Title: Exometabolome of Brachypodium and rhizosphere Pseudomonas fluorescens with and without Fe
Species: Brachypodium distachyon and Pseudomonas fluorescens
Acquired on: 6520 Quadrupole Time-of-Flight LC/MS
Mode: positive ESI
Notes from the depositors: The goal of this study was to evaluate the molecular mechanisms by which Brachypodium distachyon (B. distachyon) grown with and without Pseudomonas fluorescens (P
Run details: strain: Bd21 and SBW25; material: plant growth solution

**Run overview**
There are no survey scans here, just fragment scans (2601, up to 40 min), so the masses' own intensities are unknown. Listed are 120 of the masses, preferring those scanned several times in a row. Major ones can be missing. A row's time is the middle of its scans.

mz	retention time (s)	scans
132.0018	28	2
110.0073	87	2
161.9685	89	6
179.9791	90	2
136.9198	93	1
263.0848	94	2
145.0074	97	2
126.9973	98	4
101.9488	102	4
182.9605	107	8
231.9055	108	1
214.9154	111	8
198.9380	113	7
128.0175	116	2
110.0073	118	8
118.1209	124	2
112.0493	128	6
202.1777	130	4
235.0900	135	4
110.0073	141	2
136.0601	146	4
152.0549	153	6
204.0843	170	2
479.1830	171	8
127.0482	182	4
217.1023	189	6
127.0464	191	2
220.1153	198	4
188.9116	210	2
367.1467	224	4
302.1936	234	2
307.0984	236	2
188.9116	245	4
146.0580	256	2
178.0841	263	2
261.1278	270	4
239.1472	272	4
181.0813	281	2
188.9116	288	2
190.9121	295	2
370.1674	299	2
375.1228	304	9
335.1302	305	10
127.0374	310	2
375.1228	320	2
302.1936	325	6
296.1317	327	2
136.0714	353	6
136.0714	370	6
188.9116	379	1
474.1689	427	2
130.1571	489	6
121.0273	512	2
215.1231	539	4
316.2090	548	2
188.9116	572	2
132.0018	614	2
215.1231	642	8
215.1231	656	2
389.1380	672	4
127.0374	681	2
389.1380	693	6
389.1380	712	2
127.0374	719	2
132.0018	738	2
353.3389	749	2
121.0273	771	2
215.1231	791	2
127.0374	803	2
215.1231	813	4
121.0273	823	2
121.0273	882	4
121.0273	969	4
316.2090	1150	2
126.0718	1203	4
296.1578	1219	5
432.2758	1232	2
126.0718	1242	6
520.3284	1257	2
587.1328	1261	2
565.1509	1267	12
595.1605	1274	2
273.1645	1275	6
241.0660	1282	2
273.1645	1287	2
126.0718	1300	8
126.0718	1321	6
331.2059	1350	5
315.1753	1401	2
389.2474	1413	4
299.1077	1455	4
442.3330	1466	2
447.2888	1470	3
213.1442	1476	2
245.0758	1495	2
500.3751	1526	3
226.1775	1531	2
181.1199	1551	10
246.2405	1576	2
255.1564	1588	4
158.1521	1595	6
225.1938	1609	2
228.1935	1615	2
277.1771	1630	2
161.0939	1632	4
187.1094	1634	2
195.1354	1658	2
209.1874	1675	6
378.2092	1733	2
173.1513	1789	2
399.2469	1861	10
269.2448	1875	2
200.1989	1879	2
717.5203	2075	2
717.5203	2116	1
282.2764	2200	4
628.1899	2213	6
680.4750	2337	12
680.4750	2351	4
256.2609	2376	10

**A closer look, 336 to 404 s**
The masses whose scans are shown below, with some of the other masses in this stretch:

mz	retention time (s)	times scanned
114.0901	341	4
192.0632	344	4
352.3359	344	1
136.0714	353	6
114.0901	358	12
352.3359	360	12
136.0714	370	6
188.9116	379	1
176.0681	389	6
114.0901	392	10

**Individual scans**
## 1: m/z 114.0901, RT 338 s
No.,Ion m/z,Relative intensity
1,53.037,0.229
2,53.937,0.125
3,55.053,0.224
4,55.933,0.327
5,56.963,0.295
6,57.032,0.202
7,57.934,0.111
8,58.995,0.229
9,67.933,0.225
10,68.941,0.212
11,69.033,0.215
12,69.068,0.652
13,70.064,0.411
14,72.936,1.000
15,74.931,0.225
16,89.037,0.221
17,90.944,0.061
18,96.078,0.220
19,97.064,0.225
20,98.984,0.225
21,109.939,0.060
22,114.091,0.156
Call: Likely formula C6H11NO ([M+H]+, ion C6H12NO+). Some main peaks are unassigned, so the spectrum may be mixed.

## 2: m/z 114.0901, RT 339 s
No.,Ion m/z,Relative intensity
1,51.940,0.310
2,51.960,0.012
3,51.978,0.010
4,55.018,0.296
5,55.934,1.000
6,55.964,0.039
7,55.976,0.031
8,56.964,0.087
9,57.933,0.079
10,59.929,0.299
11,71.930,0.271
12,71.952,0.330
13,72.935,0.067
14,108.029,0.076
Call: Composition C6H12NO+; not identified further. A better scan would help confirm this. Some main peaks are unassigned, so the spectrum may be mixed.

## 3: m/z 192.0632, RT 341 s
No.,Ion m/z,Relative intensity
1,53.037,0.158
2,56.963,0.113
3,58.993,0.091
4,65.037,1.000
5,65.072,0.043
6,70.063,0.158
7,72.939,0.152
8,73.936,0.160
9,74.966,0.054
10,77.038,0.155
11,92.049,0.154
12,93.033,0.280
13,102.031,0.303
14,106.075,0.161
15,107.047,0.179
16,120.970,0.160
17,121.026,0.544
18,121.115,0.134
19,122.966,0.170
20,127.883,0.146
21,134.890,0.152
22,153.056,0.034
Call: Best ion formula, uncertain: C10H10NO3+. A better scan would help confirm this.

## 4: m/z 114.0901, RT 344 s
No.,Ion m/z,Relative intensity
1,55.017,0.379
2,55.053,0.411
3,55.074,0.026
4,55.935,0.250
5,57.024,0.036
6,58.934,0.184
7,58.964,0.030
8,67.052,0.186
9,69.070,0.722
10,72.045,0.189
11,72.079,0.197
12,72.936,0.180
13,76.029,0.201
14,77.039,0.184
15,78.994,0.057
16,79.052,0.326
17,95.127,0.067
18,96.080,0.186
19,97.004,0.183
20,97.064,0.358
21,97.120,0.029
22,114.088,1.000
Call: Mass differences fit NH3 to 97.064, H2O + NH3 to 79.052, CH3NO to 69.070, C3H9N to 55.017. Formula candidates: C6H12NO+ 0.88. Under C6H12NO+: peaks explained: 97.064 C6H9O+, 96.080 C6H10N+, 72.045 C3H6NO+, 69.070 C5H9+, 55.053 C4H7+, 55.017 C3H3O+.

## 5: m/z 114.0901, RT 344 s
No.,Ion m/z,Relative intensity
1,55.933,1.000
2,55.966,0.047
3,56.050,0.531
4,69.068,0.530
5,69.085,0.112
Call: Best ion formula, uncertain: C6H12NO+. A better scan would help confirm this. Some main peaks are unassigned, so the spectrum may be mixed.

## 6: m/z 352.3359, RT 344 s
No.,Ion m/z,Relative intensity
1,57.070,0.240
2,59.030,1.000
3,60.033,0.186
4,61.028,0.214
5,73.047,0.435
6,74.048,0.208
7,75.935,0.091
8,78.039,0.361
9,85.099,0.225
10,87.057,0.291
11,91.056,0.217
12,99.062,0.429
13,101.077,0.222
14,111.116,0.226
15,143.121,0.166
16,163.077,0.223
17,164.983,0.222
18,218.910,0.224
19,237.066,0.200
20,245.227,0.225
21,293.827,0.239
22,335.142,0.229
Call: By mass alone: 111.116 C8H15+, 61.028 C2H5O2+, 57.070 C4H9+.

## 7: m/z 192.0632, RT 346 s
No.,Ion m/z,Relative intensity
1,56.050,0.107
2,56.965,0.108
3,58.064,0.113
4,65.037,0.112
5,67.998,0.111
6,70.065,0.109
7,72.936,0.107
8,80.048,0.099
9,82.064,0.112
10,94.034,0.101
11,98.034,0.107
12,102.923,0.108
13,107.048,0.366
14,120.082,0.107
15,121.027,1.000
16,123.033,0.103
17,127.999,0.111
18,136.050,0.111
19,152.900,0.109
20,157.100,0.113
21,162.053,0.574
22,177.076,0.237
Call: Likely formula C10H9NO3 ([M+H]+, ion C10H10NO3+). A better scan would help confirm this. Confidence 0.77.
Fragment ions: m/z 56.050 C3H6N+ loss of C7H4O3 | m/z 65.037 C5H5+ loss of C5H5NO3 | m/z 80.048 C5H6N+ loss of C5H4O3 | m/z 107.048 C7H7O+ loss of C3H3NO2 | m/z 121.027 C7H5O2+ loss of C3H5NO | m/z 136.050 C8H8O2+• | m/z 162.053 C9H8NO2+ loss of CH2O

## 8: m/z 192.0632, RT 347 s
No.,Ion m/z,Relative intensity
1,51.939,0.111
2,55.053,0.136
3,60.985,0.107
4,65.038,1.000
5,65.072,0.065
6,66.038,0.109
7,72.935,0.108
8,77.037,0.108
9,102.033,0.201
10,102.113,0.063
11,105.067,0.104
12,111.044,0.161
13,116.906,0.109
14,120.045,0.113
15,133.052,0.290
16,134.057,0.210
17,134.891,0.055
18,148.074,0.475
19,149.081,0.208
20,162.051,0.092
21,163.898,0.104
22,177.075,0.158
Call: Likely formula C10H9NO3 ([M+H]+, ion C10H10NO3+). A better scan would help confirm this. Confidence 0.76.
Fragment ions: m/z 55.053 C4H7+ loss of C6H3NO3 | m/z 65.038 C5H5+ loss of C5H5NO3 | m/z 102.033 C7H4N+ loss of C3H6O3 | m/z 133.052 C8H7NO+• | m/z 148.074 C9H10NO+ loss of CO2

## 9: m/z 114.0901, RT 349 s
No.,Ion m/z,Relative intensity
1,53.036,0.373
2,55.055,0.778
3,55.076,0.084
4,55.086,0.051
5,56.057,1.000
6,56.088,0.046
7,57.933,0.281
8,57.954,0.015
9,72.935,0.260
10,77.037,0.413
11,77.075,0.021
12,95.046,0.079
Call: Best ion formula, uncertain: C6H12NO+. A better scan would help confirm this. Some main peaks are unassigned, so the spectrum may be mixed.

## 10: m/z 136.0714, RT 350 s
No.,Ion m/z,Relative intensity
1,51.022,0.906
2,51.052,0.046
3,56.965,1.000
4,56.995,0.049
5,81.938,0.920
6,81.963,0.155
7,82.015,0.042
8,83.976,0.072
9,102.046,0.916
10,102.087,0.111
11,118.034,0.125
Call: Best ion formula, uncertain: C6H11NNaO+. Another ion of the same compound would help confirm this. Some main peaks are unassigned, so the spectrum may be mixed.

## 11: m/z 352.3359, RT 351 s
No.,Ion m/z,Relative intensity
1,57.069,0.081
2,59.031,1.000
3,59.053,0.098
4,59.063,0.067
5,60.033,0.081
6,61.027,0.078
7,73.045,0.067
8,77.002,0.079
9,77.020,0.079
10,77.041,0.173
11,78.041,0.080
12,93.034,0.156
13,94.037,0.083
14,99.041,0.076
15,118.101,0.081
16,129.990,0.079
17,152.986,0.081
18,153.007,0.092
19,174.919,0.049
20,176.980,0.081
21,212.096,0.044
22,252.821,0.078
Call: By mass alone: 61.027 C2H5O2+, 57.069 C4H9+.

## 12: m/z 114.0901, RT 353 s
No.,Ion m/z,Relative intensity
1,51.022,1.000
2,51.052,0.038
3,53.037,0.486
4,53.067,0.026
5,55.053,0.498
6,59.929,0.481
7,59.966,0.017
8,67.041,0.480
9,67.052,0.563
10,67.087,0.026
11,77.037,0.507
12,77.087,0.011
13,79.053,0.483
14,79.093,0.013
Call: Likely formula C6H11NO ([M+H]+, ion C6H12NO+). Confidence 0.84.
Fragment ions: m/z 51.022 C4H3+ | m/z 55.053 C4H7+ loss of C2H5NO | m/z 79.053 C6H7+ loss of H2O + NH3

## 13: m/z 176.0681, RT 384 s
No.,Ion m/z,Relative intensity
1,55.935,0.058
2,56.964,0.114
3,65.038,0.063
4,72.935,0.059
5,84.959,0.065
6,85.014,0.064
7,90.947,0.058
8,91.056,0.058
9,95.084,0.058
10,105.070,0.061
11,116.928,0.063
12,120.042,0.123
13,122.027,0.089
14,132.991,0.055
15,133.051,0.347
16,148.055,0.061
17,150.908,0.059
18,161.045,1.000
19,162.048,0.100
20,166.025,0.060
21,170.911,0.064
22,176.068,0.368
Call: Best ion formula, uncertain: C10H10NO2+. Confidence 0.54.
Fragment ions: m/z 65.038 C5H5+ loss of C5H5NO2 | m/z 133.051 C8H7NO+• | m/z 161.045 C9H7NO2+• | m/z 176.068 C10H10NO2+ precursor
Structure candidates for C10H9NO2 [M+H]+, most likely first: 0.13 4-methoxy-2h-isoquinolin-1-one, COc1c[nH]c(=O)c2ccccc12 | 0.87 none of these

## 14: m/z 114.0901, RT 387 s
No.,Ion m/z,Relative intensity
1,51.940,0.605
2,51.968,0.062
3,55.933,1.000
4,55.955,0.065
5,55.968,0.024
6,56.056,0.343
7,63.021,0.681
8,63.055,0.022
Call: Best ion formula, uncertain: C6H12NO+. A better scan would help confirm this. Some main peaks are unassigned, so the spectrum may be mixed.

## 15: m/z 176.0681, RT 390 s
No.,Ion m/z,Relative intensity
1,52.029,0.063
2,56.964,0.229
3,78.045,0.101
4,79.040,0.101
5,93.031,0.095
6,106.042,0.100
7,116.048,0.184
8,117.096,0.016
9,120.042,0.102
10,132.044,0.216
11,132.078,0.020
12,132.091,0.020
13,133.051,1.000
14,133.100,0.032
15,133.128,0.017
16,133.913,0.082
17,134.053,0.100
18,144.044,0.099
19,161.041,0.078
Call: Best ion formula, uncertain: C10H10NO2+. Confidence 0.65.
Fragment ions: m/z 78.045 C6H6+• | m/z 79.040 C5H5N+• | m/z 116.048 C8H6N+ loss of C2H4O2 | m/z 120.042 C7H6NO+ loss of C3H4O | m/z 132.044 C8H6NO+ loss of C2H4O | m/z 133.051 C8H7NO+• | m/z 144.044 C9H6NO+ loss of CH4O

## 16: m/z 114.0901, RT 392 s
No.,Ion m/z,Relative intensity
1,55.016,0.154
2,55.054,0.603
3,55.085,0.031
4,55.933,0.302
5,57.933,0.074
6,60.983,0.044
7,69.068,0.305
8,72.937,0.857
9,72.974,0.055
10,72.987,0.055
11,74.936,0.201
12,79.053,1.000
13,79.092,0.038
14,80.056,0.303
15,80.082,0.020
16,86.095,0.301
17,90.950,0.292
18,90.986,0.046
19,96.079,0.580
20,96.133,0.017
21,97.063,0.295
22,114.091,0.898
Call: Composition C6H12NO+; not identified further. A better scan would help confirm this.

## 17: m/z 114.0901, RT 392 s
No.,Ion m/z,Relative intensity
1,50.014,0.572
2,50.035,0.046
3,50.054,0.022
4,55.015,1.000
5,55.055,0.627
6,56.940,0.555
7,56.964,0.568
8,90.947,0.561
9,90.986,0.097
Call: Composition C6H12NO+; not identified further. A better scan would help confirm this. Some main peaks are unassigned, so the spectrum may be mixed.

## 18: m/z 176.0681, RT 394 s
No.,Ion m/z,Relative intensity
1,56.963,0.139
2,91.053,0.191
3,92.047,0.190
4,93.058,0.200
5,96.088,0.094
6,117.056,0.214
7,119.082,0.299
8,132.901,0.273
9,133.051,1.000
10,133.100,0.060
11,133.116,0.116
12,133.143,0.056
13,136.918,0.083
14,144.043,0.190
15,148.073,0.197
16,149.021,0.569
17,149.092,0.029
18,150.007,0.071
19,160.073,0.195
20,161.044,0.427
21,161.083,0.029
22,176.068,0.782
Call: Best ion formula, uncertain: C10H10NO2+. A better scan would help confirm this.

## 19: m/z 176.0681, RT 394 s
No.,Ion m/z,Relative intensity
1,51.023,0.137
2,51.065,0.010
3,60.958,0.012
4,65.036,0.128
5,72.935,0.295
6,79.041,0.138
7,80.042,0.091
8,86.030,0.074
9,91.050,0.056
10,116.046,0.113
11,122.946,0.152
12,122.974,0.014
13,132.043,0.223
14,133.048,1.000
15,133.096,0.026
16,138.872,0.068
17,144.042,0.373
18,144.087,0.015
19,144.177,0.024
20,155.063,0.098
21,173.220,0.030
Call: Best ion formula, uncertain: C10H10NO2+. A better scan would help confirm this. Some main peaks are unassigned, so the spectrum may be mixed.

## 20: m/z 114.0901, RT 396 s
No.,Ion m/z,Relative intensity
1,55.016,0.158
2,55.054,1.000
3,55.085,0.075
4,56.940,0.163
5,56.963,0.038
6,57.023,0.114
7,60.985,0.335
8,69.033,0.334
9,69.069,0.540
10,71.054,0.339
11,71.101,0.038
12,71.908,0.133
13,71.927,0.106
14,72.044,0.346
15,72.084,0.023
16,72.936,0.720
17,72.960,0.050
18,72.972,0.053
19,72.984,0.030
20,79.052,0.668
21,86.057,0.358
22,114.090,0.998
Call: Likely formula C6H11NO ([M+H]+, ion C6H12NO+).

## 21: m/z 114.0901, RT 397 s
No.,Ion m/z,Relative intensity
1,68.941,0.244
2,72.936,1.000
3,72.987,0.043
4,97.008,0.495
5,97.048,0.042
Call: Composition C6H12NO+; not identified further. A better scan would help confirm this. Some main peaks are unassigned, so the spectrum may be mixed.

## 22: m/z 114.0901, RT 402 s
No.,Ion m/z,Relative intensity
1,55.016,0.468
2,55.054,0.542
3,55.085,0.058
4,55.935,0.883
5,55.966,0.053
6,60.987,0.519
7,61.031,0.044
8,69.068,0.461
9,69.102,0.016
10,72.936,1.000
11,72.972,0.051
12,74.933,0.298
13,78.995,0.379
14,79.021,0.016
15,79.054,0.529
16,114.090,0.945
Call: Composition C6H12NO+; not identified further. A better scan would help confirm this. Some main peaks are unassigned, so the spectrum may be mixed.

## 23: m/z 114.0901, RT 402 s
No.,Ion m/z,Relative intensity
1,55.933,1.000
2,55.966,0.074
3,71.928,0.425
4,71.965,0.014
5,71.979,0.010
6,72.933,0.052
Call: Likely inorganic or metal-containing ion. Confidence 0.80.

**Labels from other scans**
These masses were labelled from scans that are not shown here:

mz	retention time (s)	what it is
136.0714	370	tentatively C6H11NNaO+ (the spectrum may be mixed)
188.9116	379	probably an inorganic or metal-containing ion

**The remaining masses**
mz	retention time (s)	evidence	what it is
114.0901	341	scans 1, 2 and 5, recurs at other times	probably C6H11NO [M+H]+ (the spectrum may be mixed) (perhaps background, or a peak's tail)
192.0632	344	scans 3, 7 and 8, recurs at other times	probably C10H9NO3 [M+H]+ (perhaps background, or a peak's tail)
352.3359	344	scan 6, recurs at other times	unknown (perhaps background, or a peak's tail)
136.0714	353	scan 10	tentatively C6H11NNaO+ (the spectrum may be mixed)
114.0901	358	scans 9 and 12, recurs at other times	probably C6H11NO [M+H]+ (perhaps background, or a peak's tail)
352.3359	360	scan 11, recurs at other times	unknown (perhaps background, or a peak's tail)
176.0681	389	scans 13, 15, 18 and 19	tentatively C10H10NO2+
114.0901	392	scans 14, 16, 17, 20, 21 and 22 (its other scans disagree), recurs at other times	probably C6H11NO [M+H]+ (perhaps background, or a peak's tail)